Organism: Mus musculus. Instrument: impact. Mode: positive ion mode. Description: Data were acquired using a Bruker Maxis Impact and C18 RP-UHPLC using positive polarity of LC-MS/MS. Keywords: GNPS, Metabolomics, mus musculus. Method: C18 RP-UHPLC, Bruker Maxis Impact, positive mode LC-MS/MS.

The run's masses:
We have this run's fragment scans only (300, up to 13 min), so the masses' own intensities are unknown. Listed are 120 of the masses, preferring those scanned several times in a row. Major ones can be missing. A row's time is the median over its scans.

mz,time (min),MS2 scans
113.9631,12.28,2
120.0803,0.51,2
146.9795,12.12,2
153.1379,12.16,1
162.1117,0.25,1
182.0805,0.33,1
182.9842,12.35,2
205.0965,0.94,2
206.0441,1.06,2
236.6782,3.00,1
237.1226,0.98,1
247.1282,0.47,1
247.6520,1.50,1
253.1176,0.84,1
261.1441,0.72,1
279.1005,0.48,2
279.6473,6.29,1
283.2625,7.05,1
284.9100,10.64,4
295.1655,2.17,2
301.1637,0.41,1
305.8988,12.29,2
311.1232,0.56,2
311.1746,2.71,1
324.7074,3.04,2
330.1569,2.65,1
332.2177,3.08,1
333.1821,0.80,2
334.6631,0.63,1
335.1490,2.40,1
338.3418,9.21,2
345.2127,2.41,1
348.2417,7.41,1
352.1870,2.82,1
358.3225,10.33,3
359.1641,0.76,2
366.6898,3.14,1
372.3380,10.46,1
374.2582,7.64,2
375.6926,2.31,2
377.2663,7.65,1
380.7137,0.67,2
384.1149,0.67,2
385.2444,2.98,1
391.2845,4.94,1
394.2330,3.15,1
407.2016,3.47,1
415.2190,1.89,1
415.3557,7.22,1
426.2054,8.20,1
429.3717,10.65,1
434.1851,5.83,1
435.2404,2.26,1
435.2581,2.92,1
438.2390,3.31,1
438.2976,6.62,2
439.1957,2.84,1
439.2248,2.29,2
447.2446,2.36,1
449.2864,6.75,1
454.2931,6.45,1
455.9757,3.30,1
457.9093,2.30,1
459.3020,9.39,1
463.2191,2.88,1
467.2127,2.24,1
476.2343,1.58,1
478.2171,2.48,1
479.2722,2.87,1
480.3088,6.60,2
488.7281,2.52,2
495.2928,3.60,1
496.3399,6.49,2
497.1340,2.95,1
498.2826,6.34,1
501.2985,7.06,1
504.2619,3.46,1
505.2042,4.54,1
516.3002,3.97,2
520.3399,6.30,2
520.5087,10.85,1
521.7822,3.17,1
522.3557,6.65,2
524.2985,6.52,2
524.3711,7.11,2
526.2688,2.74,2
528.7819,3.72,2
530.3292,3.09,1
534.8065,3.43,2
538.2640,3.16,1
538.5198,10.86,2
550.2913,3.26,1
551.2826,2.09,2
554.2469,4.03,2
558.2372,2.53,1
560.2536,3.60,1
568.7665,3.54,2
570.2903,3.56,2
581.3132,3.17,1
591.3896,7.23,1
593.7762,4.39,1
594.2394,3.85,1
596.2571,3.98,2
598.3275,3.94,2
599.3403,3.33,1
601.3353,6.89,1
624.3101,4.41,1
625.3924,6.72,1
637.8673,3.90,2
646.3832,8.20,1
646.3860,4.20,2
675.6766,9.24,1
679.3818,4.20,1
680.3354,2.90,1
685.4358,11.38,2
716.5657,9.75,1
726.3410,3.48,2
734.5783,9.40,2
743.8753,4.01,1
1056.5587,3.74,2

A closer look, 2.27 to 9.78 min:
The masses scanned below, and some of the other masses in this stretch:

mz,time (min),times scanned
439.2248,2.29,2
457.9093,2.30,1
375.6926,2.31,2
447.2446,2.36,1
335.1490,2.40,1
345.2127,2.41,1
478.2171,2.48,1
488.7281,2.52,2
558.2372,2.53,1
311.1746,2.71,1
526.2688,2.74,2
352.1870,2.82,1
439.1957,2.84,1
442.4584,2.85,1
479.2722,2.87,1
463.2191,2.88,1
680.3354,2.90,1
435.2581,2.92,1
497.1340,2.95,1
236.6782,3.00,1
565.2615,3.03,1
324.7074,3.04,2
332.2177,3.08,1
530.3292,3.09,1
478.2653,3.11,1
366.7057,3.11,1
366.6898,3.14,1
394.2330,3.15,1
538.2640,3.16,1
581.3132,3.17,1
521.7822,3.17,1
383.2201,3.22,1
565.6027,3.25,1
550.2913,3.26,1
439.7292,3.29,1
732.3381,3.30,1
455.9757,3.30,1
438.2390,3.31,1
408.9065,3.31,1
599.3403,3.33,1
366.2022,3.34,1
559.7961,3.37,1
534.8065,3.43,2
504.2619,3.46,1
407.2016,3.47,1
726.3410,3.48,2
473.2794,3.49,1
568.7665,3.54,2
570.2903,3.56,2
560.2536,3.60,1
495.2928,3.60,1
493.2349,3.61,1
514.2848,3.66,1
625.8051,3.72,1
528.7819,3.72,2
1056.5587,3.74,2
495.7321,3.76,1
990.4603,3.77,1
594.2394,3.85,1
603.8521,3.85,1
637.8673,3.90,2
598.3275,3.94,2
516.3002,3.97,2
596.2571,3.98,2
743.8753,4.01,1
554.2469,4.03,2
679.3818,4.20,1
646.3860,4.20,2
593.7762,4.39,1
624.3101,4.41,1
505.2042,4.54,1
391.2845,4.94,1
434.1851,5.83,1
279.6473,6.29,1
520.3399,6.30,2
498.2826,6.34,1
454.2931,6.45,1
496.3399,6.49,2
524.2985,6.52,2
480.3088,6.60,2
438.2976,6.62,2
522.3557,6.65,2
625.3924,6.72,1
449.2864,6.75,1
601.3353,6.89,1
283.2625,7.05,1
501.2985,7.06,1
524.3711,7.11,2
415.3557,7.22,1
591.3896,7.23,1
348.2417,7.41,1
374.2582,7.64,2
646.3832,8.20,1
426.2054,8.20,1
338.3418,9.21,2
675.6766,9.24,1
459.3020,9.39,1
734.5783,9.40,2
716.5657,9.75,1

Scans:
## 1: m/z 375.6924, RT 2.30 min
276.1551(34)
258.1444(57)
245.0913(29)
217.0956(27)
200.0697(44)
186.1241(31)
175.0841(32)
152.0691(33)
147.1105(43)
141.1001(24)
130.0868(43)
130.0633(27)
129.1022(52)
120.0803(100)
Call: By mass alone: 129.1022 C6H13N2O+.

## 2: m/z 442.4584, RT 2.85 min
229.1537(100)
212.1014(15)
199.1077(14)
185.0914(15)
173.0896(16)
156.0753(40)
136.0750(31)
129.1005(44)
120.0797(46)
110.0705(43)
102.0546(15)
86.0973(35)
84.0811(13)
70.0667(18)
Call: By mass alone: 110.0705 C5H8N3+, 102.0546 C4H8NO2+, 84.0811 C5H10N+. Commonly read as 110.0705 (histidine immonium), though other structures fit.

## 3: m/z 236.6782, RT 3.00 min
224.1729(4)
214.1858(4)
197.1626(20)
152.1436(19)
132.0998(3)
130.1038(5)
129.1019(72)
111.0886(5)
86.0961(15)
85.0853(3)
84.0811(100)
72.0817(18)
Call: No confident match or formula.

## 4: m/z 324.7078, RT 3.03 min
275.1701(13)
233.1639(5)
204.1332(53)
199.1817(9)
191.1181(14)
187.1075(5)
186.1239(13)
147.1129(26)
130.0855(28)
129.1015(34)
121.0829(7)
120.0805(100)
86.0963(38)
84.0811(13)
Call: By mass alone: 86.0963 C5H12N+, 84.0811 C5H10N+. Commonly read as 86.0963 (leucine or isoleucine immonium), though other structures fit.

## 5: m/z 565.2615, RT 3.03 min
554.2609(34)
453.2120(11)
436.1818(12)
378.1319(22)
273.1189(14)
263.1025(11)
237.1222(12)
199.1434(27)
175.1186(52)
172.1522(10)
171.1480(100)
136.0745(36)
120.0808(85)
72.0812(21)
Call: By mass alone: 72.0812 C4H10N+.

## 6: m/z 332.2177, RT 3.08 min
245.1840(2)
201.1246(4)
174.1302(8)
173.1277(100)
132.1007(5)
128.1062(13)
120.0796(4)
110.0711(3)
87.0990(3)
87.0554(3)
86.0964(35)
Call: Likely formula C15H29N3O5 ([M+H]+, ion C15H30N3O5+).
Assigned peaks: 86.0964 = C5H12N+; 128.1062 = C7H14NO+; 132.1007 = C6H14NO2+; 173.1277 = C8H17N2O2+
Chance of each structure for C15H29N3O5 [M+H]+: Ser-Ile-Ile, CCC(C)C(NC(=O)C(NC(=O)C(N)CO)C(C)CC)C(=O)O: 0.16; Ser-Ile-Leu, CCC(C)C(NC(=O)C(N)CO)C(=O)NC(CC(C)C)C(=O)O: 0.10; Ser-Leu-Leu, CC(C)CC(NC(=O)C(CC(C)C)NC(=O)C(N)CO)C(=O)O: 0.04; Ser-Leu-Ile, CCC(C)C(NC(=O)C(CC(C)C)NC(=O)C(N)CO)C(=O)O: 0.04; other: 0.66

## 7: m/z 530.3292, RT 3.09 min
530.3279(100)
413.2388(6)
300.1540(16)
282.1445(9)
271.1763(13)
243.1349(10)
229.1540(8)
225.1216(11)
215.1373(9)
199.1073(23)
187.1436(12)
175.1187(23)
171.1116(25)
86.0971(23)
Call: Tentative composition C23H44N7O7+. This scan alone may not settle the call.
Assigned peaks: 86.0971 = C5H12N+; 171.1116 = C8H15N2O2+; 175.1187 = C6H15N4O2+; 187.1436 = C9H19N2O2+; 199.1073 = C9H15N2O3+; 229.1540 = C11H21N2O3+; 243.1349 = C12H15N6+; 271.1763 = C12H23N4O3+; 300.1540 = C13H22N3O5+; 413.2388 = C19H33N4O6+; 530.3279 = precursor

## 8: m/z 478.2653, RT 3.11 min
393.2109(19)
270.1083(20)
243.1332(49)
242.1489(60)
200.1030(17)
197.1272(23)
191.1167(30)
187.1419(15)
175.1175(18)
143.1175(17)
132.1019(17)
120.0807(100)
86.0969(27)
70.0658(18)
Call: Likely formula C23H35N5O6 ([M+H]+, ion C23H36N5O6+).
Assigned peaks: 70.0658 = C4H8N+; 86.0969 = C5H12N+; 132.1019 = C6H14NO2+; 143.1175 = C7H15N2O+; 175.1175 = C6H15N4O2+; 191.1167 = C11H15N2O+; 197.1272 = C10H17N2O2+; 200.1030 = C8H14N3O3+; 242.1489 = C11H20N3O3+; 243.1332 = C11H19N2O4+; 270.1083 = C11H16N3O5+; 393.2109 = C19H29N4O5+ (C4H7NO lost)
Chance of each structure for C23H35N5O6 [M+H]+: CC(C)CC(NC(=O)C(CCC(N)=O)NC(=O)C(C)NC(=O)C(N)Cc1ccccc1)C(=O)O (in silico): 0.13; other: 0.87

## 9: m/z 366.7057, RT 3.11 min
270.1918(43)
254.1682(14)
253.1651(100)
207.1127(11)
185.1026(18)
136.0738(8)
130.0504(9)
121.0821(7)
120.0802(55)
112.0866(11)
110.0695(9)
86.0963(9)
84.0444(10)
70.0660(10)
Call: By mass alone: 112.0866 C5H10N3+, 86.0963 C5H12N+, 84.0444 C4H6NO+.

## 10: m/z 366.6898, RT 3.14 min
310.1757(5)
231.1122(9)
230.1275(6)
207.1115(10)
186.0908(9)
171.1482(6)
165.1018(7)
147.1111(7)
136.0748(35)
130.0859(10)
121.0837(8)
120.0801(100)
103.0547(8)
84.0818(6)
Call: By mass alone: 165.1018 C9H13N2O+, 130.0859 C6H12NO2+.

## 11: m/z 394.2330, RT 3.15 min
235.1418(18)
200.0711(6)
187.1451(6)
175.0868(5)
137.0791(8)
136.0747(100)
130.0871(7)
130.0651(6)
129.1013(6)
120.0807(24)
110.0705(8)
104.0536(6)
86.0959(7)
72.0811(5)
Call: [M+H]+ of C20H31N3O5; a weak lead is Tyr-Leu-Val, CC(C)CC(NC(=O)C(N)Cc1ccc(O)cc1)C(=O)NC(C(=O)O)C(C)C or something close to it.
Assigned peaks: 72.0811 = C4H10N+; 86.0959 = C5H12N+; 110.0705 = C5H8N3+; 129.1013 = C6H13N2O+; 130.0651 = C9H8N+; 136.0747 = C8H10NO+; 175.0868 = C10H11N2O+

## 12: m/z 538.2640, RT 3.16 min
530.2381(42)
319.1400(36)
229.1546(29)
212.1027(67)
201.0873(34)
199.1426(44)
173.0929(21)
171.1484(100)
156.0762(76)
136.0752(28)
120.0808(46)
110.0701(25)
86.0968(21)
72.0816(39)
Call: By mass alone: 156.0762 C6H10N3O2+, 136.0752 C8H10NO+, 110.0701 C5H8N3+, 86.0968 C5H12N+. Commonly read as 136.0752 (tyrosine immonium), 110.0701 (histidine immonium), 86.0968 (leucine or isoleucine immonium), though other structures fit.

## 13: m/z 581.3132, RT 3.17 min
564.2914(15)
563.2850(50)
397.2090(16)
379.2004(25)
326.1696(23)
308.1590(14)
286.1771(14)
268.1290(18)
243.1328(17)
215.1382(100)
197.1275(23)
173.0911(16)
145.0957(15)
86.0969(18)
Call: By mass alone: 173.0911 C7H13N2O3+.

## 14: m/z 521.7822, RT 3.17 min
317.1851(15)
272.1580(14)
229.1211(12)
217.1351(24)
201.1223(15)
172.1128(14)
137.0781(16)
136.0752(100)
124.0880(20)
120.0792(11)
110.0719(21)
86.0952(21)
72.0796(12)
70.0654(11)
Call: By mass alone: 136.0752 C8H10NO+, 70.0654 C4H8N+. Commonly read as 136.0752 (tyrosine immonium), though other structures fit.

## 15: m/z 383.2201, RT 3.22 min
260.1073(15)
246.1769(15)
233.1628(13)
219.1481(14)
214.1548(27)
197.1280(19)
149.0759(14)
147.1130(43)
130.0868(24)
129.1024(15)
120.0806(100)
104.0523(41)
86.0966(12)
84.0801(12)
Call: By mass alone: 129.1024 C6H13N2O+, 86.0966 C5H12N+, 84.0801 C5H10N+.

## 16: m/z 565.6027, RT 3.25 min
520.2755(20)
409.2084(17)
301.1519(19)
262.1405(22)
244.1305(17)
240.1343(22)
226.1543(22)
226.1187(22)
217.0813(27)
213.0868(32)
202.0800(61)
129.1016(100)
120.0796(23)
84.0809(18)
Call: By mass alone: 84.0809 C5H10N+. Commonly read as 84.0809 (lysine or pipecolate immonium), though other structures fit.

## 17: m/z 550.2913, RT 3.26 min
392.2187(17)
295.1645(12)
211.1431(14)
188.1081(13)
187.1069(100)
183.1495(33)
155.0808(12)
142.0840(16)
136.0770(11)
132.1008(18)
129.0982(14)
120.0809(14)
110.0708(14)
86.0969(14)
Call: By mass alone: 155.0808 C7H11N2O2+, 110.0708 C5H8N3+, 86.0969 C5H12N+.

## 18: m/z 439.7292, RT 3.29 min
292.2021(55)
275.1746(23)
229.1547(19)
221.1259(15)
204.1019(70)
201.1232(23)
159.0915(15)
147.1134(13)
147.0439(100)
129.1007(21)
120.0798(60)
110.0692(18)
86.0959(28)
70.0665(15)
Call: By mass alone: 159.0915 C10H11N2+, 86.0959 C5H12N+. Commonly read as 86.0959 (leucine or isoleucine immonium), though other structures fit.

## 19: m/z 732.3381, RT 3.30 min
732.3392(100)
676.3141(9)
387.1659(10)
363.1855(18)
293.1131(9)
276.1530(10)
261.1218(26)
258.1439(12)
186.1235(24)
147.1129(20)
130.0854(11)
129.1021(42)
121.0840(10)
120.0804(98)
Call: By mass alone: 129.1021 C6H13N2O+.

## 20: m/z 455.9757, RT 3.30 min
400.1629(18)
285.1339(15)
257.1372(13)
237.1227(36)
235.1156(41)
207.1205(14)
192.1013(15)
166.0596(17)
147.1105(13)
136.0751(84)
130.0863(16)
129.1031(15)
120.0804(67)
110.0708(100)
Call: By mass alone: 136.0751 C8H10NO+, 130.0863 C6H12NO2+, 110.0708 C5H8N3+. Commonly read as 136.0751 (tyrosine immonium), 110.0708 (histidine immonium), though other structures fit.

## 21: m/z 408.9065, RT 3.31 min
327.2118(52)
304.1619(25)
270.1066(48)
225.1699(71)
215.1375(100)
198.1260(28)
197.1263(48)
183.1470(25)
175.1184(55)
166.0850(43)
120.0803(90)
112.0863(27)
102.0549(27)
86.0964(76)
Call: By mass alone: 112.0863 C5H10N3+, 102.0549 C4H8NO2+, 86.0964 C5H12N+. Commonly read as 86.0964 (leucine or isoleucine immonium), though other structures fit.

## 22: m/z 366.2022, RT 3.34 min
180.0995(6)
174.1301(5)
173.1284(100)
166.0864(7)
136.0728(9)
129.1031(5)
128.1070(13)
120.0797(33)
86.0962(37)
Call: [M+H]+ of C18H27N3O5; a weak lead is Ser-Leu-Phe, CC(C)CC(NC(=O)C(N)CO)C(=O)NC(Cc1ccccc1)C(=O)O or something close to it.
Assigned peaks: 86.0962 = C5H12N+; 128.1070 = C7H14NO+; 166.0864 = C9H12NO2+; 173.1284 = C8H17N2O2+
Chance of each structure for C18H27N3O5 [M+H]+: Ser-Leu-Phe, CC(C)CC(NC(=O)C(N)CO)C(=O)NC(Cc1ccccc1)C(=O)O: 0.26; Ser-Ile-Phe, CCC(C)C(NC(=O)C(N)CO)C(=O)NC(Cc1ccccc1)C(=O)O: 0.07; other: 0.67

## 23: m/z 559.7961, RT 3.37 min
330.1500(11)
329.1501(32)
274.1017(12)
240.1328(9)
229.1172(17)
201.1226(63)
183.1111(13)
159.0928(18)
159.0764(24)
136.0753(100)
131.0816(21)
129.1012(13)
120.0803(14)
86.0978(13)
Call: By mass alone: 159.0764 C6H11N2O3+, 136.0753 C8H10NO+. Commonly read as 136.0753 (tyrosine immonium), though other structures fit.

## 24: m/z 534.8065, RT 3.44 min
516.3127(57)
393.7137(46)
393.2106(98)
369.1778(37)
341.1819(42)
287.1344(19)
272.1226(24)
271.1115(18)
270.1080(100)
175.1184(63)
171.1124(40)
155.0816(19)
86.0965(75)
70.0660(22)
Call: By mass alone: 171.1124 C8H15N2O2+, 86.0965 C5H12N+. Commonly read as 86.0965 (leucine or isoleucine immonium), though other structures fit.

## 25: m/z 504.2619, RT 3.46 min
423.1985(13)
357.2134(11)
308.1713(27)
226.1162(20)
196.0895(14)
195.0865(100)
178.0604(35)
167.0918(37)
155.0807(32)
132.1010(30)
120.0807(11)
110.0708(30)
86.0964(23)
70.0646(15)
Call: By mass alone: 110.0708 C5H8N3+, 86.0964 C5H12N+, 70.0646 C4H8N+. Commonly read as 110.0708 (histidine immonium), 86.0964 (leucine or isoleucine immonium), though other structures fit.

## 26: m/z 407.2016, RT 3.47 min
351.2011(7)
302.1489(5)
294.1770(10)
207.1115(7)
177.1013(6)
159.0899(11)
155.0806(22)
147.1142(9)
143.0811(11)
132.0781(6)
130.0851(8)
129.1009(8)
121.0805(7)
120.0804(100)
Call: By mass alone: 143.0811 C6H11N2O2+. Tentative formulas, best first: C17H31N2O9+, score 0.14.

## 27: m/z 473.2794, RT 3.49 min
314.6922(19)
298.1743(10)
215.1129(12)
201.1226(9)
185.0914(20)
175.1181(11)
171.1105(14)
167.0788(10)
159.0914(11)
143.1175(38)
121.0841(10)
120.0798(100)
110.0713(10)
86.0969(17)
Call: Likely formula C22H40N4O5S ([M+H]+, ion C22H41N4O5S+). This scan alone may not settle the call.
Assigned peaks: 86.0969 = C5H12N+; 110.0713 = C5H8N3+; 143.1175 = C7H15N2O+; 159.0914 = C10H11N2+; 175.1181 = C6H15N4O2+; 185.0914 = C8H13N2O3+; 201.1226 = C9H17N2O3+; 215.1129 = C8H15N4O3+; 298.1743 = C14H24N3O4+

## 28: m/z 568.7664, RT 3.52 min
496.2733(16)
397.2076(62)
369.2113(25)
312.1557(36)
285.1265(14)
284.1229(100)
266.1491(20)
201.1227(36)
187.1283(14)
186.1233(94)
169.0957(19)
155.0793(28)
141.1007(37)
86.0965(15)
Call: By mass alone: 86.0965 C5H12N+.

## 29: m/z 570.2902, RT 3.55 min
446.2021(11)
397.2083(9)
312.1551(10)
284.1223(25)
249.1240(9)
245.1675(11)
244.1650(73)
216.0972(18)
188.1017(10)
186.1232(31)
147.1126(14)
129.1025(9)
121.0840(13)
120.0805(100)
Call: By mass alone: 147.1126 C6H15N2O2+, 129.1025 C6H13N2O+.

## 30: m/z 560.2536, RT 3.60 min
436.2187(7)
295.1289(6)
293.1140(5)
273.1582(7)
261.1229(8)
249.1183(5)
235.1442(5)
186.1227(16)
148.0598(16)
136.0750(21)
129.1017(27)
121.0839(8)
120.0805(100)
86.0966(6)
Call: By mass alone: 129.1017 C6H13N2O+, 86.0966 C5H12N+.

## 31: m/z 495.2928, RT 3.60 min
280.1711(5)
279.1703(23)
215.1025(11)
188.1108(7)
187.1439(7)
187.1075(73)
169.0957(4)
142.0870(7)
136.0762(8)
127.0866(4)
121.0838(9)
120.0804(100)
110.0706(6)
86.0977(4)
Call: By mass alone: 110.0706 C5H8N3+.

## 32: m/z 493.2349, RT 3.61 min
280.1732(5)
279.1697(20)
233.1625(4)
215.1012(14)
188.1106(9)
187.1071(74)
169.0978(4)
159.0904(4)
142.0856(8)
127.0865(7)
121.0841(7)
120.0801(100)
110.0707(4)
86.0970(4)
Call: By mass alone: 142.0856 C7H12NO2+, 127.0865 C6H11N2O+.

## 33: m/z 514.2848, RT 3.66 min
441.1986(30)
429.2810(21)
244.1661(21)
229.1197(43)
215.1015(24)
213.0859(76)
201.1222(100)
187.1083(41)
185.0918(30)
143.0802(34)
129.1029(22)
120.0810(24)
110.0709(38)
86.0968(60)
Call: By mass alone: 110.0709 C5H8N3+, 86.0968 C5H12N+. Commonly read as 110.0709 (histidine immonium), 86.0968 (leucine or isoleucine immonium), though other structures fit.

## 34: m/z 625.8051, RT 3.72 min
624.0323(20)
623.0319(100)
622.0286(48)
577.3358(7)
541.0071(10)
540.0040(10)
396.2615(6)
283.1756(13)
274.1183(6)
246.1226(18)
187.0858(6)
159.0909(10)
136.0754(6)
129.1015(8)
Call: By mass alone: 159.0909 C10H11N2+, 136.0754 C8H10NO+.

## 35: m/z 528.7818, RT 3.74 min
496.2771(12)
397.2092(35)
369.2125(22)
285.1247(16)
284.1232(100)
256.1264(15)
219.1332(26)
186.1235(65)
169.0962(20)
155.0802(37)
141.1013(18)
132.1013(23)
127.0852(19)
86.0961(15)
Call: By mass alone: 132.1013 C6H14NO2+, 86.0961 C5H12N+. Commonly read as 86.0961 (leucine or isoleucine immonium), though other structures fit.

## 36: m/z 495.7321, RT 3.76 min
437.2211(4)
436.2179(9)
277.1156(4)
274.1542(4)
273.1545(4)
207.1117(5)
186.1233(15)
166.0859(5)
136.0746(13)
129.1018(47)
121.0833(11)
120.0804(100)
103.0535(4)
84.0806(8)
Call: By mass alone: 129.1018 C6H13N2O+, 84.0806 C5H10N+.

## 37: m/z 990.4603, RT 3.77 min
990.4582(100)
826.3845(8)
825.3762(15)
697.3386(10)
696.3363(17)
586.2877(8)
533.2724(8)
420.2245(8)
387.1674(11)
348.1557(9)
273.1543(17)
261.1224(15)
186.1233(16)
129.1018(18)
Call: Tentative composition C48H64N9O14+.
Assigned peaks: 129.1018 = C6H13N2O+; 186.1233 = C8H16N3O2+; 261.1224 = C14H17N2O3+; 273.1543 = C11H21N4O4+; 990.4582 = precursor

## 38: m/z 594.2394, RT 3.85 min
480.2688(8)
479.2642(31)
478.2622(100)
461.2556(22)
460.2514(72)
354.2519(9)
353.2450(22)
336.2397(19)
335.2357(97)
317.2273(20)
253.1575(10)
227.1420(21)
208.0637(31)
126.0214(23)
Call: Likely formula C26H43NO10S2 ([M+H]+, ion C26H44NO10S2+). Class: Steroids and steroid derivatives.
Assigned peaks: 126.0214 = C2H8NO3S+; 208.0637 = C7H14NO4S+; 227.1420 = C16H19O+; 253.1575 = C18H21O+; 317.2273 = C21H33S+; 335.2357 = C24H31O+; 353.2450 = C24H33O2+
Chance of each structure for C26H43NO10S2 [M+H]+: CC(CCC(=O)NCCS(=O)(=O)O)C1CCC2C3C(=O)CC4CC(OS(=O)(=O)O)CCC4(C)C3CC(O)C12C (in silico): 0.04; CC(CCC(=O)NCCS(=O)(=O)O)C1CCC2C3C(OS(=O)(=O)O)CC4CC(=O)CCC4(C)C3CC(O)C12C (in silico): 0.03; CC(CCC(=O)NCCS(=O)(=O)O)C1CCC2C3C(O)CC4CC(=O)CCC4(C)C3CC(OS(=O)(=O)O)C12C (in silico): 0.03; other: 0.90

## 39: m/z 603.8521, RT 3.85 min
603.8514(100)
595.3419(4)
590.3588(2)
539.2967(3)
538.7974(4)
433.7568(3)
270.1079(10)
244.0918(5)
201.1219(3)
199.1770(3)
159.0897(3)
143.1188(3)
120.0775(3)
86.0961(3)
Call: By mass alone: 86.0961 C5H12N+. Commonly read as 86.0961 (leucine or isoleucine immonium), though other structures fit.

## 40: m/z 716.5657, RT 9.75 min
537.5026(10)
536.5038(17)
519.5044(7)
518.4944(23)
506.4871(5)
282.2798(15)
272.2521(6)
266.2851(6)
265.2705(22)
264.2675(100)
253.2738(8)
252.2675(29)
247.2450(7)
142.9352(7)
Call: Likely formula C40H77NO9 ([M+H]+, ion C40H78NO9+). This scan alone may not settle the call.
Assigned peaks: 252.2675 = C17H34N+; 264.2675 = C18H34N+; 536.5038 = C34H66NO3+; 537.5026 = C38H65O+

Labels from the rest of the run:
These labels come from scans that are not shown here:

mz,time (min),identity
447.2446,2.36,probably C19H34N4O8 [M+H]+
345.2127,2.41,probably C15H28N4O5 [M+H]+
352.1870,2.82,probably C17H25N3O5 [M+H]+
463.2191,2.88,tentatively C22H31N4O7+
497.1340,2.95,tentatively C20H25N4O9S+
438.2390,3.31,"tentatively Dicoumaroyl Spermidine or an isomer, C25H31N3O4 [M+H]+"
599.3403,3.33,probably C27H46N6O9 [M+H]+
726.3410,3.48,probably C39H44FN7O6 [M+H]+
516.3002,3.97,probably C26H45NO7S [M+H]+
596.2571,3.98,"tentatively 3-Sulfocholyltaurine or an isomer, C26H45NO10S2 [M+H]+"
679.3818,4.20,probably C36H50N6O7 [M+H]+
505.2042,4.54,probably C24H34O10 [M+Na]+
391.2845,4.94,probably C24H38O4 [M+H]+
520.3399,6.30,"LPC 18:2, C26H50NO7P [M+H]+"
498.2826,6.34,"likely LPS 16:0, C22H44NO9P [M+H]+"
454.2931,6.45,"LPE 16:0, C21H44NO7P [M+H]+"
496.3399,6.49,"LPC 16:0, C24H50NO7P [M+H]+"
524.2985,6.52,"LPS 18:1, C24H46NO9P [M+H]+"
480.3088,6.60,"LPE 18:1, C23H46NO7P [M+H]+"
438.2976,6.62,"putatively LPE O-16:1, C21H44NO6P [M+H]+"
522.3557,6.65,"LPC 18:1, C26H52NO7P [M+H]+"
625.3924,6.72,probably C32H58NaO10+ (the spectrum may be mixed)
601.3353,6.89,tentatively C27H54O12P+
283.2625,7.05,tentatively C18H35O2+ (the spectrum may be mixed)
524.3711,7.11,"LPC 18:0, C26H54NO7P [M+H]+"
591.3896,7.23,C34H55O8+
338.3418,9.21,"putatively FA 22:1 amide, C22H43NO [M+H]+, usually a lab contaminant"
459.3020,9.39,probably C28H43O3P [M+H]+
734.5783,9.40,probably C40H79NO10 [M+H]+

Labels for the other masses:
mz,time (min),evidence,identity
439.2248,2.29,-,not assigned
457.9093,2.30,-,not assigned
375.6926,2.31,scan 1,not assigned
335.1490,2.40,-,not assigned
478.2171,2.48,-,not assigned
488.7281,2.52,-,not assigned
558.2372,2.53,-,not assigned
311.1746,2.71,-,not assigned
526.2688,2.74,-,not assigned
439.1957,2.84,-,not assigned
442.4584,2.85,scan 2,not assigned
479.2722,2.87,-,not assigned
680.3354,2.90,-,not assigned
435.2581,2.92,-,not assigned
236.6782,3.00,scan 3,not assigned
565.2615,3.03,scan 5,not assigned
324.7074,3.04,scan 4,not assigned
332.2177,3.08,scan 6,probably C15H29N3O5 [M+H]+
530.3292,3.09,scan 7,tentatively C23H44N7O7+
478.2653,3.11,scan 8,probably C23H35N5O6 [M+H]+
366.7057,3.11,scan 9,not assigned
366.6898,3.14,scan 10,not assigned
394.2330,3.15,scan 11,"tentatively Tyr-Leu-Val or an isomer, C20H31N3O5 [M+H]+"
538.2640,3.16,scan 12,not assigned
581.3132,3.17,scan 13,not assigned
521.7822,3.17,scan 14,not assigned
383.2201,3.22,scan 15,not assigned
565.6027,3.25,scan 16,not assigned
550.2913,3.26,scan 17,not assigned
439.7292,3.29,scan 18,not assigned
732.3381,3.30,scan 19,not assigned
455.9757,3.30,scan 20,not assigned
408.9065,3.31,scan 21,not assigned
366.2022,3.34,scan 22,"tentatively Ser-Leu-Phe or an isomer, C18H27N3O5 [M+H]+"
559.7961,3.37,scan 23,not assigned
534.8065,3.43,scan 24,not assigned
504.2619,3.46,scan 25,not assigned
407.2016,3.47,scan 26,not assigned
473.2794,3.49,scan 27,probably C22H40N4O5S [M+H]+
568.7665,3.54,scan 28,not assigned
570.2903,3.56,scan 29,not assigned
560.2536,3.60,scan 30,not assigned
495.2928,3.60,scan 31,not assigned
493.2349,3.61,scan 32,not assigned
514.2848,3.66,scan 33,not assigned
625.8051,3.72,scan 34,not assigned
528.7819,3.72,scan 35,not assigned
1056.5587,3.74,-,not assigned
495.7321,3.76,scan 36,not assigned
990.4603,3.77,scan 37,tentatively C48H64N9O14+
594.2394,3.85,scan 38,probably C26H43NO10S2 [M+H]+
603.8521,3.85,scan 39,not assigned
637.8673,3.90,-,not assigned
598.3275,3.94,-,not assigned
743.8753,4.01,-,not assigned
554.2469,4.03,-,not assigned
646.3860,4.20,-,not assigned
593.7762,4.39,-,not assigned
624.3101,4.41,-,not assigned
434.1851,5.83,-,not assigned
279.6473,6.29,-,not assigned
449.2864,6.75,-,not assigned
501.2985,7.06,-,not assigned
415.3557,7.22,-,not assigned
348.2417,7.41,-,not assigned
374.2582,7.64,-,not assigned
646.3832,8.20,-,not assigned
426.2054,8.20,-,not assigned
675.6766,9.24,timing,"probably [2M+H]+ of the molecule that gives 338.3418 (putatively FA 22:1 amide), usually a lab contaminant"
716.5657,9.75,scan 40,probably C40H77NO9 [M+H]+

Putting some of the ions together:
- At 9.21 min, 2 masses probably come from one molecule, putatively FA 22:1 amide (C22H43NO), usually a lab contaminant: 338.3418 [M+H]+ and 675.6766 [2M+H]+.